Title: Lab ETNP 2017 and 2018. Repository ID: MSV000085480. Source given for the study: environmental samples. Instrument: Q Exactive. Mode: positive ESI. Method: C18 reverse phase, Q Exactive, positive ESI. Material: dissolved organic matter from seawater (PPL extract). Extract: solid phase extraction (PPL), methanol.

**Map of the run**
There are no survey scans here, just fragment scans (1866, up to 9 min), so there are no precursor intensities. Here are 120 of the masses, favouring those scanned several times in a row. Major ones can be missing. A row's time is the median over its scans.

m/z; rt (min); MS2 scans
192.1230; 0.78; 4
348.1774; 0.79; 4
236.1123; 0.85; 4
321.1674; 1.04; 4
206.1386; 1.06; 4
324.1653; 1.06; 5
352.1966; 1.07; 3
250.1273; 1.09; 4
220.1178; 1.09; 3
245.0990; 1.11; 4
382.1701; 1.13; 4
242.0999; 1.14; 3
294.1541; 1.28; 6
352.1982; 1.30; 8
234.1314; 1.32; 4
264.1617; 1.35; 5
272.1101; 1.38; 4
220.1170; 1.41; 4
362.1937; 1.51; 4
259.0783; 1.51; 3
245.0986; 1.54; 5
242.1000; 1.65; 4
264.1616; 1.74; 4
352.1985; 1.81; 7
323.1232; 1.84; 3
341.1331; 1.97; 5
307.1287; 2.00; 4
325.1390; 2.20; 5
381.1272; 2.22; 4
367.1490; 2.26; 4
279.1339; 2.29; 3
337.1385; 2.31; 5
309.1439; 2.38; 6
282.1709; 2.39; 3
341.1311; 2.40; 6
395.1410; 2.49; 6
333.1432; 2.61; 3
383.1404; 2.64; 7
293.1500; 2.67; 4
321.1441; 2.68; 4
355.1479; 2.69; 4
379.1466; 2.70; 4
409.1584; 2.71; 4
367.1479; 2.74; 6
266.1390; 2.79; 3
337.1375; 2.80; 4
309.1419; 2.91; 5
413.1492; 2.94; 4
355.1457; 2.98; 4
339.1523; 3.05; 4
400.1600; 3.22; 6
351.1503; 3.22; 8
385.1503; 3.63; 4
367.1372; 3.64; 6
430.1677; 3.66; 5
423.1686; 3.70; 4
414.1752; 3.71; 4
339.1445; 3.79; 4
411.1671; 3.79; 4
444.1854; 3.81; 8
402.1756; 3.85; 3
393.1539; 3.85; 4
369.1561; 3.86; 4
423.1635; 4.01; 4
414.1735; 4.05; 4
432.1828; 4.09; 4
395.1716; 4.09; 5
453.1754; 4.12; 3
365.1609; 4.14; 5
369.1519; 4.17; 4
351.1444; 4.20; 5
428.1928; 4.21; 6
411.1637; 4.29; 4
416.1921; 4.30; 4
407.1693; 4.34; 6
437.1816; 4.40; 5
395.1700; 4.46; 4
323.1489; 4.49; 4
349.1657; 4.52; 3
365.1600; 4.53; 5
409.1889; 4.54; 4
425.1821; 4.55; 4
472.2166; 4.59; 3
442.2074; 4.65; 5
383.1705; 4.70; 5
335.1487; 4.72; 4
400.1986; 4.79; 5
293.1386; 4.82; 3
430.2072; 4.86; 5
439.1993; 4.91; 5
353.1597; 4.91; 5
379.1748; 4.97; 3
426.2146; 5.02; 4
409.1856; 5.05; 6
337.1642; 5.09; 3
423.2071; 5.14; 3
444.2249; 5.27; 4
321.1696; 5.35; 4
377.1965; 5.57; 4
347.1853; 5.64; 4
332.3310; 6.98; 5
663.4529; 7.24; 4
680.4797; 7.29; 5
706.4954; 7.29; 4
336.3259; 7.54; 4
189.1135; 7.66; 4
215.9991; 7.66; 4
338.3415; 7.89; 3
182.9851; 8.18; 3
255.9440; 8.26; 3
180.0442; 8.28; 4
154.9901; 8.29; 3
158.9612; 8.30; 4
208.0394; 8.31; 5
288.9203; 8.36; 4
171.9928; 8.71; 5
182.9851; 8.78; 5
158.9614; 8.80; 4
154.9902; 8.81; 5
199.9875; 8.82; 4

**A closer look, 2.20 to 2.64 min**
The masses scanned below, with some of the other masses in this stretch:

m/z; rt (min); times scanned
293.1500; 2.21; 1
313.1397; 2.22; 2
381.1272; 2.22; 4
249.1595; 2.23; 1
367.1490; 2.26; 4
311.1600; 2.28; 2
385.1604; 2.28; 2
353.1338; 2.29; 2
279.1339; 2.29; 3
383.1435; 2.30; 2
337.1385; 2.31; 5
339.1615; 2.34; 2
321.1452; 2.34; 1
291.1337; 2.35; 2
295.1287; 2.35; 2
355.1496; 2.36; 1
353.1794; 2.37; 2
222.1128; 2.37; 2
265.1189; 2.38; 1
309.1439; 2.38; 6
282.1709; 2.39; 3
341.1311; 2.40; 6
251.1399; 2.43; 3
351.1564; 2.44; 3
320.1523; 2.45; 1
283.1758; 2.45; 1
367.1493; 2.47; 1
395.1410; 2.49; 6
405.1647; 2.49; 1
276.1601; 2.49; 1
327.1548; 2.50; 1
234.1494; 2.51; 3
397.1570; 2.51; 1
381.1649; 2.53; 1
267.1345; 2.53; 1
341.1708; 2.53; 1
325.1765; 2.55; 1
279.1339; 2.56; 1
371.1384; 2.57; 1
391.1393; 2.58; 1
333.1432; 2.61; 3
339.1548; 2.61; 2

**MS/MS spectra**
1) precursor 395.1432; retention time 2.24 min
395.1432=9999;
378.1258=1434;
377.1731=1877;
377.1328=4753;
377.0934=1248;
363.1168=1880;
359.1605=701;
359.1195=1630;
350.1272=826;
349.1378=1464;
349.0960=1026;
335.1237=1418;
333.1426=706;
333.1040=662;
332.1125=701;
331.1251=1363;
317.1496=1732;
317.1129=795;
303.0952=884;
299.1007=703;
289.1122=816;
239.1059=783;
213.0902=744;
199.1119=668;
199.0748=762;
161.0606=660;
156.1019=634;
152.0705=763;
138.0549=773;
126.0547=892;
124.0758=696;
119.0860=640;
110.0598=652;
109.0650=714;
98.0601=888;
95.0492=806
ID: Best ion formula, uncertain: C18H23N2O8+.
Assigned peaks:
- 95.0492 C6H7O+
- 98.0601 C5H8NO+
- 109.0650 C7H9O+
- 110.0598 C6H8NO+
- 119.0860 C9H11+
- 124.0758 C7H10NO+
- 126.0547 C6H8NO2+
- 138.0549 C7H8NO2+
- 152.0705 C8H10NO2+
- 156.1019 C8H14NO2+
- 161.0606 C10H9O2+
- 199.0748 C13H11O2+
- 199.1119 C14H15O+
- 213.0902 C14H13O2+
- 239.1059 C16H15O2+
- 299.1007 C13H17NO7+•
- 303.0952 C12H17NO8+•
- 317.1129 C16H17N2O5+ (loss of C2H6O3)
- 317.1496 C17H21N2O4+ (loss of CH2O4)
- 331.1251 C14H21NO8+•
- 332.1125 C17H18NO6+ (loss of CH5NO2)
- 335.1237 C16H19N2O6+ (loss of C2H4O2)
- 349.1378 C17H21N2O6+ (loss of CH2O2)
- 377.1328 C18H21N2O7+ (loss of H2O)
- 395.1432 C18H23N2O8+ (precursor)

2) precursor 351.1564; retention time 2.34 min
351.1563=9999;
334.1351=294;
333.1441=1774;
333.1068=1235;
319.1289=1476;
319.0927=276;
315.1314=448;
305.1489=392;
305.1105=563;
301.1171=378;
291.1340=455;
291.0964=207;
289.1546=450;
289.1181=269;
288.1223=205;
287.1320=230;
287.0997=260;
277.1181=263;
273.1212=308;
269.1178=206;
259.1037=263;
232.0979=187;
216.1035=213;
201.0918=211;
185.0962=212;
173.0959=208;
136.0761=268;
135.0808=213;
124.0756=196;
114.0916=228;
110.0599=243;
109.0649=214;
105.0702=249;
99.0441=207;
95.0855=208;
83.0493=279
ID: Best ion formula, uncertain: C17H23N2O6+.
Assigned peaks:
- 83.0493 C5H7O+
- 95.0855 C7H11+
- 99.0441 C5H7O2+
- 105.0702 C8H9+
- 109.0649 C7H9O+
- 110.0599 C6H8NO+
- 114.0916 C6H12NO+
- 124.0756 C7H10NO+
- 135.0808 C9H11O+
- 136.0761 C8H10NO+
- 173.0959 C12H13O+
- 185.0962 C13H13O+
- 201.0918 C13H13O2+
- 232.0979 C13H14NO3+
- 259.1037 C11H17NO6+•
- 273.1212 C12H19NO6+•
- 277.1181 C14H17N2O4+ (loss of C3H6O2)
- 288.1223 C16H18NO4+ (loss of CH5NO2)
- 289.1181 C15H17N2O4+ (loss of C2H6O2)
- 289.1546 C16H21N2O3+ (loss of CH2O3)
- 291.0964 C14H15N2O5+ (loss of C3H8O)
- 291.1340 C15H19N2O4+ (loss of C2H4O2)
- 301.1171 C16H17N2O4+
- 305.1489 C16H21N2O4+ (loss of CH2O2)
- 319.1289 C16H19N2O5+ (loss of CH4O)
- 333.1441 C17H21N2O5+ (loss of H2O)
- 351.1563 C17H23N2O6+ (precursor)

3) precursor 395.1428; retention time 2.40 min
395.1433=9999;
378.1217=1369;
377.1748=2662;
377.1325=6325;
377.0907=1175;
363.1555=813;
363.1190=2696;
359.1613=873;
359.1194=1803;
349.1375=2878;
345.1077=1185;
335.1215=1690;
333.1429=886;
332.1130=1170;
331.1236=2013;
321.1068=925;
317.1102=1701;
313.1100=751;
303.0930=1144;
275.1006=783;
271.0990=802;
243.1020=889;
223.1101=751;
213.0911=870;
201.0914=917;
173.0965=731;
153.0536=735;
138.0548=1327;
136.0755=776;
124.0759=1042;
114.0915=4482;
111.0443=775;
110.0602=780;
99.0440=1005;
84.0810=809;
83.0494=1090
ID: Best ion formula, uncertain: C18H23N2O8+. A better scan would help confirm this.
Assigned peaks:
- 83.0494 C5H7O+
- 84.0810 C5H10N+
- 99.0440 C5H7O2+
- 110.0602 C6H8NO+
- 111.0443 C6H7O2+
- 114.0915 C6H12NO+
- 124.0759 C7H10NO+
- 136.0755 C8H10NO+
- 138.0548 C7H8NO2+
- 173.0965 C12H13O+
- 201.0914 C13H13O2+
- 213.0911 C14H13O2+
- 243.1020 C15H15O3+
- 275.1006 C11H17NO7+•
- 317.1102 C13H19NO8+•
- 321.1068 C15H17N2O6+ (loss of C3H6O2)
- 332.1130 C17H18NO6+ (loss of CH5NO2)
- 333.1429 C17H21N2O5+ (loss of CH2O3)
- 345.1077 C17H17N2O6+
- 363.1190 C17H19N2O7+ (loss of CH4O)
- 377.1325 C18H21N2O7+ (loss of H2O)
- 395.1433 C18H23N2O8+ (precursor)

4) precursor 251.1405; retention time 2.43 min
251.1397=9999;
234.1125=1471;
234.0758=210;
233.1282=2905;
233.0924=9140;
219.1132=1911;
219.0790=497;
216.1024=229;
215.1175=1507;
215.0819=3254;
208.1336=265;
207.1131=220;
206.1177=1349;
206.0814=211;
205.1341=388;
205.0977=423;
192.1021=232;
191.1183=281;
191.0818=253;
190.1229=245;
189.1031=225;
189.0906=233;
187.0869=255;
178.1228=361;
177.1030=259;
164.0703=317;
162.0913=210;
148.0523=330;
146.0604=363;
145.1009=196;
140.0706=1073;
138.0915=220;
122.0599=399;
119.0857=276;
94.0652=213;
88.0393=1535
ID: Likely formula C13H18N2O3 ([M+H]+, ion C13H19N2O3+).

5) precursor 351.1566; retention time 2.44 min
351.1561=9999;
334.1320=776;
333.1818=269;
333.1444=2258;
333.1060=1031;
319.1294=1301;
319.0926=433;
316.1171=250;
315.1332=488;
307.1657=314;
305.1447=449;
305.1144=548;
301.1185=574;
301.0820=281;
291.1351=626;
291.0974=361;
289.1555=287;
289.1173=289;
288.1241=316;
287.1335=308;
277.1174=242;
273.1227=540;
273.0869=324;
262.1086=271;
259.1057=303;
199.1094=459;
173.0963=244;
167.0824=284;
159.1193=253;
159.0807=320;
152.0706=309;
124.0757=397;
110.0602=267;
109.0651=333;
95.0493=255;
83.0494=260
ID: Best ion formula, uncertain: C17H23N2O6+.
Assigned peaks:
- 83.0494 C5H7O+
- 95.0493 C6H7O+
- 109.0651 C7H9O+
- 110.0602 C6H8NO+
- 124.0757 C7H10NO+
- 152.0706 C8H10NO2+
- 159.0807 C11H11O+
- 167.0824 C8H11N2O2+
- 173.0963 C12H13O+
- 259.1057 C11H17NO6+•
- 262.1086 C14H16NO4+ (loss of C3H7NO2)
- 273.0869 C14H13N2O4+
- 273.1227 C15H17N2O3+ (loss of C2H6O3)
- 277.1174 C14H17N2O4+ (loss of C3H6O2)
- 288.1241 C16H18NO4+ (loss of CH5NO2)
- 289.1173 C15H17N2O4+ (loss of C2H6O2)
- 289.1555 C16H21N2O3+ (loss of CH2O3)
- 291.0974 C14H15N2O5+ (loss of C3H8O)
- 291.1351 C15H19N2O4+ (loss of C2H4O2)
- 301.1185 C16H17N2O4+
- 305.1144 C15H17N2O5+ (loss of C2H6O)
- 307.1657 C16H23N2O4+ (loss of CO2)
- 315.1332 C17H19N2O4+ (loss of 2 H2O)
- 316.1171 C17H18NO5+ (loss of H2O + NH3)
- 319.1294 C16H19N2O5+ (loss of CH4O)
- 333.1444 C17H21N2O5+ (loss of H2O)
- 351.1561 C17H23N2O6+ (precursor)

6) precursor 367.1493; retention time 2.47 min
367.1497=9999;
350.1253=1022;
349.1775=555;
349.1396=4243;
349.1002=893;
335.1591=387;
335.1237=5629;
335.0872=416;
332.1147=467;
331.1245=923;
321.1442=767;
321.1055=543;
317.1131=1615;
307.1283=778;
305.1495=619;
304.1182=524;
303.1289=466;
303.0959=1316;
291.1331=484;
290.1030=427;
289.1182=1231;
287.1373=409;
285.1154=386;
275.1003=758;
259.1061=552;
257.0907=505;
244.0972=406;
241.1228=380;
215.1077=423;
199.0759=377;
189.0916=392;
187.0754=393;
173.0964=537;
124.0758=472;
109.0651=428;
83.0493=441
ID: Likely formula C17H22N2O7 ([M+H]+, ion C17H23N2O7+). A better scan would help confirm this.
Assigned peaks:
- 83.0493 C5H7O+
- 109.0651 C7H9O+
- 124.0758 C7H10NO+
- 173.0964 C12H13O+
- 187.0754 C12H11O2+
- 189.0916 C12H13O2+
- 199.0759 C13H11O2+
- 215.1077 C14H15O2+
- 241.1228 C16H17O2+
- 244.0972 C14H14NO3+
- 275.1003 C11H17NO7+•
- 289.1182 C15H17N2O4+ (loss of C2H6O3)
- 290.1030 C15H16NO5+ (loss of C2H7NO2)
- 291.1331 C15H19N2O4+ (loss of C2H4O3)
- 304.1182 C16H18NO5+ (loss of CH5NO2)
- 305.1495 C16H21N2O4+ (loss of CH2O3)
- 307.1283 C15H19N2O5+ (loss of C2H4O2)
- 317.1131 C16H17N2O5+
- 321.1442 C16H21N2O5+ (loss of CH2O2)
- 332.1147 C17H18NO6+ (loss of H2O + NH3)
- 335.1237 C16H19N2O6+ (loss of CH4O)
- 349.1396 C17H21N2O6+ (loss of H2O)
- 350.1253 C17H20NO7+ (loss of NH3)
- 367.1497 C17H23N2O7+ (precursor)

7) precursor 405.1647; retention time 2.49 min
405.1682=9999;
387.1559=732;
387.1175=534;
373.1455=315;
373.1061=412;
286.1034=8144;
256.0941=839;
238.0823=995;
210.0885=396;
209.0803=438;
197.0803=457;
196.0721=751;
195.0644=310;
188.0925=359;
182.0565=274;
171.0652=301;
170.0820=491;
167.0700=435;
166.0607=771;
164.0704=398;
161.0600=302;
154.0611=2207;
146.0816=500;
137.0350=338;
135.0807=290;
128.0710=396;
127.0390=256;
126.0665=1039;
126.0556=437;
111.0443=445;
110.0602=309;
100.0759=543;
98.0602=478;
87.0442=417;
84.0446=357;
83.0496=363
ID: Small ions: 170.0820 C8H12NO3+, 154.0611 C6H8N3O2+, 146.0816 C6H12NO3+, 126.0556 C6H8NO2+, 111.0443 C6H7O2+, 100.0759 C5H10NO+, 98.0602 C5H8NO+, 87.0442 C4H7O2+. No confident formula. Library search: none.

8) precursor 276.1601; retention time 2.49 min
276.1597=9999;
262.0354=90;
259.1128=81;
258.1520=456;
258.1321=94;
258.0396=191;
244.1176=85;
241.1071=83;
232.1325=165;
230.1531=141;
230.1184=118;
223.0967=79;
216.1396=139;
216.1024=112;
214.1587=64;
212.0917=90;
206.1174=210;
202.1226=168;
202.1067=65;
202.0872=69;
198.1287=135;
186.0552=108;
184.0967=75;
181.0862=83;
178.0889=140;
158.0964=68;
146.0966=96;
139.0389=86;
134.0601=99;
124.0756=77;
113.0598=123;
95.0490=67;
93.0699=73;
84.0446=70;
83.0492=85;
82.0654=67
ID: Best ion formula, uncertain: C16H22NO3+.
Assigned peaks:
- 82.0654 C5H8N+
- 83.0492 C5H7O+
- 84.0446 C4H6NO+
- 93.0699 C7H9+
- 95.0490 C6H7O+
- 113.0598 C6H9O2+
- 124.0756 C7H10NO+
- 134.0601 C8H8NO+
- 139.0389 C7H7O3+
- 146.0966 C10H12N+
- 158.0964 C11H12N+
- 181.0862 C10H13O3+ (loss of C6H9N)
- 184.0967 C9H14NO3+ (loss of C7H8)
- 198.1287 C14H16N+ (loss of C2H6O3)
- 202.0872 C12H12NO2+ (loss of C4H10O)
- 202.1226 C13H16NO+ (loss of C3H6O2)
- 206.1174 C12H16NO2+ (loss of C4H6O)
- 214.1587 C15H20N+ (loss of CH2O3)
- 216.1024 C13H14NO2+ (loss of C3H8O)
- 230.1184 C14H16NO2+ (loss of C2H6O)
- 230.1531 C15H20NO+ (loss of CH2O2)
- 232.1325 C14H18NO2+ (loss of C2H4O)
- 276.1597 C16H22NO3+ (precursor)
Ranked candidates for C16H21NO3 [M+H]+:
- Annotine, CC12CC34C5CCCN3CC=CC4(O)C1CC5OC2=O 0.19
- not listed 0.81

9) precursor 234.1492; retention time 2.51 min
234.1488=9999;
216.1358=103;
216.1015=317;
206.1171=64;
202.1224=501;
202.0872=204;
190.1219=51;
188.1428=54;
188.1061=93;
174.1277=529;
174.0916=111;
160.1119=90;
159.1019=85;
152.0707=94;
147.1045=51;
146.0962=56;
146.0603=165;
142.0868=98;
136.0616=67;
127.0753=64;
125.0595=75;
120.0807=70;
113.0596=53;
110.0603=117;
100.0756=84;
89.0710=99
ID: The ion is C14H20NO2+.
Assigned peaks:
- 100.0756 C5H10NO+
- 110.0603 C6H8NO+
- 113.0596 C6H9O2+
- 120.0807 C8H10N+
- 125.0595 C7H9O2+
- 127.0753 C7H11O2+
- 142.0868 C7H12NO2+ (loss of C7H8)
- 146.0603 C9H8NO+ (loss of C5H12O)
- 146.0962 C10H12N+ (loss of C4H8O2)
- 152.0707 C8H10NO2+ (loss of C6H10)
- 160.1119 C11H14N+ (loss of C3H6O2)
- 174.0916 C11H12NO+ (loss of C3H8O)
- 174.1277 C12H16N+ (loss of C2H4O2)
- 188.1061 C12H14NO+ (loss of C2H6O)
- 188.1428 C13H18N+ (loss of CH2O2)
- 190.1219 C12H16NO+ (loss of C2H4O)
- 202.1224 C13H16NO+ (loss of CH4O)
- 206.1171 C12H16NO2+ (loss of C2H4)
- 234.1488 C14H20NO2+ (precursor)

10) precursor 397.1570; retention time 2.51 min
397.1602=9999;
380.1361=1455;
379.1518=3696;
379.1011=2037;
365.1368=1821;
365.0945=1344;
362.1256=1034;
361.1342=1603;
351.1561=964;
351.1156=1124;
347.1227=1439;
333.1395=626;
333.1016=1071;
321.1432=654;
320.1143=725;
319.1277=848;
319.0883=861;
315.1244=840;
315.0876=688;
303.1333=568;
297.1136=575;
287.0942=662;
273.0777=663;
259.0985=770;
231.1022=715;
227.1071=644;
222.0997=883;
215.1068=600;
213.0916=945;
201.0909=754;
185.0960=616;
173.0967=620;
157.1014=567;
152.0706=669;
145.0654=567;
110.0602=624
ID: Losses from the precursor: C2H6O to 351.1156. Small ions: 157.1014 C12H13+, 152.0706 C8H10NO2+, 110.0602 C6H8NO+. No confident formula. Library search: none.

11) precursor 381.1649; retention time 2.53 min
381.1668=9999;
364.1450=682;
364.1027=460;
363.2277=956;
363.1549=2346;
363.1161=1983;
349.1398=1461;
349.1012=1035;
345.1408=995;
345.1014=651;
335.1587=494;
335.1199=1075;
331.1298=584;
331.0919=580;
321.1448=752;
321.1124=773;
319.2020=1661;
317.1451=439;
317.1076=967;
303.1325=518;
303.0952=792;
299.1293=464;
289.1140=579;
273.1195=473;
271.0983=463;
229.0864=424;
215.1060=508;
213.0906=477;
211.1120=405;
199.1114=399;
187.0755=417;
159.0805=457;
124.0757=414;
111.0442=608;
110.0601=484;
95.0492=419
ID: Best ion formula, uncertain: C18H25N2O7+. A better scan would help confirm this.

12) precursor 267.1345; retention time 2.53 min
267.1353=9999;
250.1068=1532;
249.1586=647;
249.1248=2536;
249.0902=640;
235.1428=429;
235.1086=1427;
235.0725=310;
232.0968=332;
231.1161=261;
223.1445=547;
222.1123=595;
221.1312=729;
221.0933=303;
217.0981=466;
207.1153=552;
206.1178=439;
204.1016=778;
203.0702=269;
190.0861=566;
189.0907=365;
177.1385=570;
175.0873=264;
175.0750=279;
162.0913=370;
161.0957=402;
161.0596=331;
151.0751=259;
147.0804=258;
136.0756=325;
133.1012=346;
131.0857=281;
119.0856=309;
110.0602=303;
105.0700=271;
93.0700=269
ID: The ion is C13H19N2O4+.
Assigned peaks:
- 93.0700 C7H9+
- 105.0700 C8H9+
- 110.0602 C6H8NO+
- 119.0856 C9H11+
- 131.0857 C10H11+
- 133.1012 C10H13+
- 136.0756 C8H10NO+
- 147.0804 C10H11O+
- 151.0751 C9H11O2+
- 161.0596 C10H9O2+
- 161.0957 C11H13O+
- 162.0913 C10H12NO+
- 175.0750 C11H11O2+ (loss of C2H8N2O2)
- 175.0873 C10H11N2O+ (loss of C3H8O3)
- 177.1385 C11H17N2+ (loss of C2H2O4)
- 189.0907 C12H13O2+ (loss of CH6N2O2)
- 190.0861 C11H12NO2+ (loss of C2H7NO2)
- 203.0702 C12H11O3+
- 204.1016 C12H14NO2+ (loss of CH5NO2)
- 206.1178 C12H16NO2+ (loss of CH3NO2)
- 217.0981 C12H13N2O2+
- 222.1123 C12H16NO3+ (loss of CH3NO)
- 223.1445 C12H19N2O2+ (loss of CO2)
- 232.0968 C13H14NO3+ (loss of H2O + NH3)
- 235.1086 C12H15N2O3+ (loss of CH4O)
- 250.1068 C13H16NO4+ (loss of NH3)
- 267.1353 C13H19N2O4+ (precursor)

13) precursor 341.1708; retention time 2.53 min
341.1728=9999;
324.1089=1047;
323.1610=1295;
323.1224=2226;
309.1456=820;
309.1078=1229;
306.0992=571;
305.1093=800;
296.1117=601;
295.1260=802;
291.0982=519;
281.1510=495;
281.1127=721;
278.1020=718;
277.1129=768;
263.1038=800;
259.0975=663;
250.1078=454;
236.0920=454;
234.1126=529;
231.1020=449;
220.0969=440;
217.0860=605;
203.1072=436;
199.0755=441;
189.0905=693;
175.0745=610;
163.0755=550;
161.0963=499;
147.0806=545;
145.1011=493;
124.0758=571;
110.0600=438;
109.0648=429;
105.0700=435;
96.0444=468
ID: Best ion formula, uncertain: C16H25N2O6+. This ion alone may not settle the call.
Assigned peaks:
- 96.0444 C5H6NO+
- 105.0700 C8H9+
- 109.0648 C7H9O+
- 110.0600 C6H8NO+
- 124.0758 C7H10NO+
- 145.1011 C11H13+
- 147.0806 C10H11O+
- 161.0963 C11H13O+
- 163.0755 C10H11O2+
- 175.0745 C11H11O2+
- 189.0905 C12H13O2+
- 199.0755 C13H11O2+
- 203.1072 C13H15O2+
- 217.0860 C13H13O3+
- 220.0969 C12H14NO3+
- 231.1020 C14H15O3+
- 234.1126 C13H16NO3+
- 236.0920 C12H14NO4+
- 250.1078 C13H16NO4+ (loss of C3H9NO2)
- 259.0975 C15H15O4+
- 263.1038 C13H15N2O4+
- 278.1020 C14H16NO5+
- 281.1127 C13H17N2O5+ (loss of C3H8O)
- 281.1510 C14H21N2O4+ (loss of C2H4O2)
- 296.1117 C14H18NO6+ (loss of C2H7N)
- 309.1456 C15H21N2O5+ (loss of CH4O)
- 323.1610 C16H23N2O5+ (loss of H2O)
- 341.1728 C16H25N2O6+ (precursor)

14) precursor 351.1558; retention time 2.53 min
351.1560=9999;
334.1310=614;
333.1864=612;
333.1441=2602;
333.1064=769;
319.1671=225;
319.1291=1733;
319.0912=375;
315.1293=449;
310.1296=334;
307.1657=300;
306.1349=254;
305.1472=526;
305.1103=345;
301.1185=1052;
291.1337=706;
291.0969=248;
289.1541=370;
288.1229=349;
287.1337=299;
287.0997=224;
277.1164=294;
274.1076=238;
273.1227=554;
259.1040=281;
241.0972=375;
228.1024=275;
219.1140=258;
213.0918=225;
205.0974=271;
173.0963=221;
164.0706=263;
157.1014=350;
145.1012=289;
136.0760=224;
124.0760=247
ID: Best ion formula, uncertain: C17H23N2O6+.
Assigned peaks:
- 124.0760 C7H10NO+
- 136.0760 C8H10NO+
- 145.1012 C11H13+
- 157.1014 C12H13+
- 164.0706 C9H10NO2+
- 173.0963 C12H13O+
- 205.0974 C11H13N2O2+
- 213.0918 C14H13O2+
- 219.1140 C12H15N2O2+
- 228.1024 C14H14NO2+
- 241.0972 C14H13N2O2+
- 259.1040 C11H17NO6+•
- 273.1227 C15H17N2O3+ (loss of C2H6O3)
- 274.1076 C15H16NO4+ (loss of C2H7NO2)
- 288.1229 C16H18NO4+ (loss of CH5NO2)
- 289.1541 C16H21N2O3+ (loss of CH2O3)
- 291.0969 C14H15N2O5+ (loss of C3H8O)
- 291.1337 C15H19N2O4+ (loss of C2H4O2)
- 301.1185 C16H17N2O4+
- 306.1349 C16H20NO5+ (loss of CH3NO)
- 307.1657 C16H23N2O4+ (loss of CO2)
- 310.1296 C15H20NO6+ (loss of C2H3N)
- 319.1291 C16H19N2O5+ (loss of CH4O)
- 333.1441 C17H21N2O5+ (loss of H2O)
- 351.1560 C17H23N2O6+ (precursor)

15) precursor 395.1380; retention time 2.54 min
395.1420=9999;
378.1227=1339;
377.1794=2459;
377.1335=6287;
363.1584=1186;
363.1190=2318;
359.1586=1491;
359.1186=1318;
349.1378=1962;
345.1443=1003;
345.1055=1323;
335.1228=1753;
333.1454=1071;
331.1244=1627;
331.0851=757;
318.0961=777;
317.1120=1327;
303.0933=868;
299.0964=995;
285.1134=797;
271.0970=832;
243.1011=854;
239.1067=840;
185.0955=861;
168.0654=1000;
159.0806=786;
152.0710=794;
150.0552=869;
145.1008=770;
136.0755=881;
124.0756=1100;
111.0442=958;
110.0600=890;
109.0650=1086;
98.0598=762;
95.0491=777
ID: Small ions: 152.0710 C8H10NO2+, 145.1008 C11H13+, 111.0442 C6H7O2+, 109.0650 C7H9O+, 95.0491 C6H7O+. No confident formula. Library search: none.

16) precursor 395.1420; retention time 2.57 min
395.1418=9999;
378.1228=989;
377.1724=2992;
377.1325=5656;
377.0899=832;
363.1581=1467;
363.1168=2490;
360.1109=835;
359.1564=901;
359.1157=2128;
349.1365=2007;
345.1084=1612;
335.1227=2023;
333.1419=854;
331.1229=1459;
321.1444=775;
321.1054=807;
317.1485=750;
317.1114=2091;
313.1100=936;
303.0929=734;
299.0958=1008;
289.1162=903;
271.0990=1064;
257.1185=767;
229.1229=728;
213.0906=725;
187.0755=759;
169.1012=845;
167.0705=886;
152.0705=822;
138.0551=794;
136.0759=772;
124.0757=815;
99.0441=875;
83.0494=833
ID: Losses from the precursor: H2O to 377.1325, CH4O to 363.1168, CH2O2 to 349.1365. Small ions: 169.1012 C13H13+, 138.0551 C7H8NO2+, 136.0759 C8H10NO+, 124.0757 C7H10NO+, 99.0441 C5H7O2+, 83.0494 C5H7O+. No confident formula. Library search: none.

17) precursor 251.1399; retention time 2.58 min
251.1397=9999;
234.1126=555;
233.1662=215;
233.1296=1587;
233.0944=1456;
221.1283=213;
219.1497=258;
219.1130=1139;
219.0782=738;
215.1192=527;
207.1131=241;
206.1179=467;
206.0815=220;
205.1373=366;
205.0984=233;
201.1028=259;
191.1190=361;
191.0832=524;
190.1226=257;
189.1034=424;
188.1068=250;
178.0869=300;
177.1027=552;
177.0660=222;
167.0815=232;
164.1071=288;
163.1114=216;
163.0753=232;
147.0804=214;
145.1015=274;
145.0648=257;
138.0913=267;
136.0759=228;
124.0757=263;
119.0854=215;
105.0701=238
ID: Best ion formula, uncertain: C13H19N2O3+. A better scan would help confirm this.
Assigned peaks:
- 105.0701 C8H9+
- 119.0854 C9H11+
- 124.0757 C7H10NO+
- 136.0759 C8H10NO+
- 138.0913 C8H12NO+
- 145.0648 C10H9O+
- 145.1015 C11H13+
- 147.0804 C10H11O+
- 163.0753 C10H11O2+ (loss of C3H8N2O)
- 163.1114 C11H15O+ (loss of C2H4N2O2)
- 164.1071 C10H14NO+ (loss of C3H5NO2)
- 167.0815 C8H11N2O2+ (loss of C5H8O)
- 177.0660 C9H9N2O2+ (loss of C4H10O)
- 177.1027 C10H13N2O+ (loss of C3H6O2)
- 178.0869 C10H12NO2+ (loss of C3H7NO)
- 188.1068 C12H14NO+ (loss of CH5NO2)
- 190.1226 C12H16NO+ (loss of CH3NO2)
- 201.1028 C12H13N2O+
- 206.0815 C11H12NO3+ (loss of C2H7N)
- 206.1179 C12H16NO2+ (loss of CH3NO)
- 207.1131 C11H15N2O2+ (loss of C2H4O)
- 219.1130 C12H15N2O2+ (loss of CH4O)
- 221.1283 C12H17N2O2+ (loss of CH2O)
- 233.1296 C13H17N2O2+ (loss of H2O)
- 234.1126 C13H16NO3+ (loss of NH3)
- 251.1397 C13H19N2O3+ (precursor)
Ranked candidates for C13H18N2O3 [M+H]+:
- Cladosin C (major tautomer), CC(C)=C1NC(=O)C(C(=N)C=CCC(C)O)=C1O 0.10
- not listed 0.90

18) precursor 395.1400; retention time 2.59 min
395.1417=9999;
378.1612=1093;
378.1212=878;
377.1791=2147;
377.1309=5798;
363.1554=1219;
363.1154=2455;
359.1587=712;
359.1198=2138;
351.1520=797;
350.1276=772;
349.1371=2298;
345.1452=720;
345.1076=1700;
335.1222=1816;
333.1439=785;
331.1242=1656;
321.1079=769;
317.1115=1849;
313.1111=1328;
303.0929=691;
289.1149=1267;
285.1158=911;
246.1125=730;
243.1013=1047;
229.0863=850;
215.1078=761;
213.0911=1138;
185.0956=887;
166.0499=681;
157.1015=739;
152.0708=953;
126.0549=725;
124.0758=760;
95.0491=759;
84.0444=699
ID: Likely calcium adduct ion: CaC13H29N3O6S+.

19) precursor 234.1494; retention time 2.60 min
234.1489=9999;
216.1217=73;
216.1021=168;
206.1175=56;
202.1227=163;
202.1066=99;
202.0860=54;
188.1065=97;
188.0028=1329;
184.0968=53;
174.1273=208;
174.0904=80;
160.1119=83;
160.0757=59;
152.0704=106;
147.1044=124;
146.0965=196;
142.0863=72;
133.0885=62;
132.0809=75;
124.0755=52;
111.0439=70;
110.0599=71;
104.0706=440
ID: Best ion formula, uncertain: C14H20NO2+.

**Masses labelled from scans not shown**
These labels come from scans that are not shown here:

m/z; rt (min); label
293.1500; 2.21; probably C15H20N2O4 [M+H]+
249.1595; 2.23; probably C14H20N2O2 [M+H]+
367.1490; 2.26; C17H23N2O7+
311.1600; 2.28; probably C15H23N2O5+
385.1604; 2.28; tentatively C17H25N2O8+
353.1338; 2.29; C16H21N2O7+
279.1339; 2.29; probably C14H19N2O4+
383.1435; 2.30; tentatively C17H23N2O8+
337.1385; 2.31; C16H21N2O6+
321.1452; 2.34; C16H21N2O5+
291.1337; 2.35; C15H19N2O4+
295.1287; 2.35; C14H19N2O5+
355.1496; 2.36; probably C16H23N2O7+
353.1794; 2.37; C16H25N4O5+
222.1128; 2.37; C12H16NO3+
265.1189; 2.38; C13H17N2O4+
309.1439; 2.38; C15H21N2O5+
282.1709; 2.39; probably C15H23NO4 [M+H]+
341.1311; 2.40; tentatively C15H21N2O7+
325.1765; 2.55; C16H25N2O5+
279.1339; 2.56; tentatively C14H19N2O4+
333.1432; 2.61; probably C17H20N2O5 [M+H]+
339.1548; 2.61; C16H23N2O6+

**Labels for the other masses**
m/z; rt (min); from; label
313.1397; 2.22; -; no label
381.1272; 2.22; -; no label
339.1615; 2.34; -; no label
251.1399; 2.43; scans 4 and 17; probably C13H18N2O3 [M+H]+
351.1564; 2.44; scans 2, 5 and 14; tentatively C17H23N2O6+
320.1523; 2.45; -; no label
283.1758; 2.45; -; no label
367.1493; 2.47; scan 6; probably C17H22N2O7 [M+H]+
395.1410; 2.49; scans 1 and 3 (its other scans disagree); tentatively C18H23N2O8+
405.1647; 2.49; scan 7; no label
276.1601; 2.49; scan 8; tentatively C16H22NO3+
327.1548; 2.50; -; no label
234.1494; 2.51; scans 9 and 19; C14H20NO2+
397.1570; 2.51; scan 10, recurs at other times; no label (perhaps background, or a peak's tail)
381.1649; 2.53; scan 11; tentatively C18H25N2O7+
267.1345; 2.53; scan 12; C13H19N2O4+
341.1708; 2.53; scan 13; tentatively C16H25N2O6+
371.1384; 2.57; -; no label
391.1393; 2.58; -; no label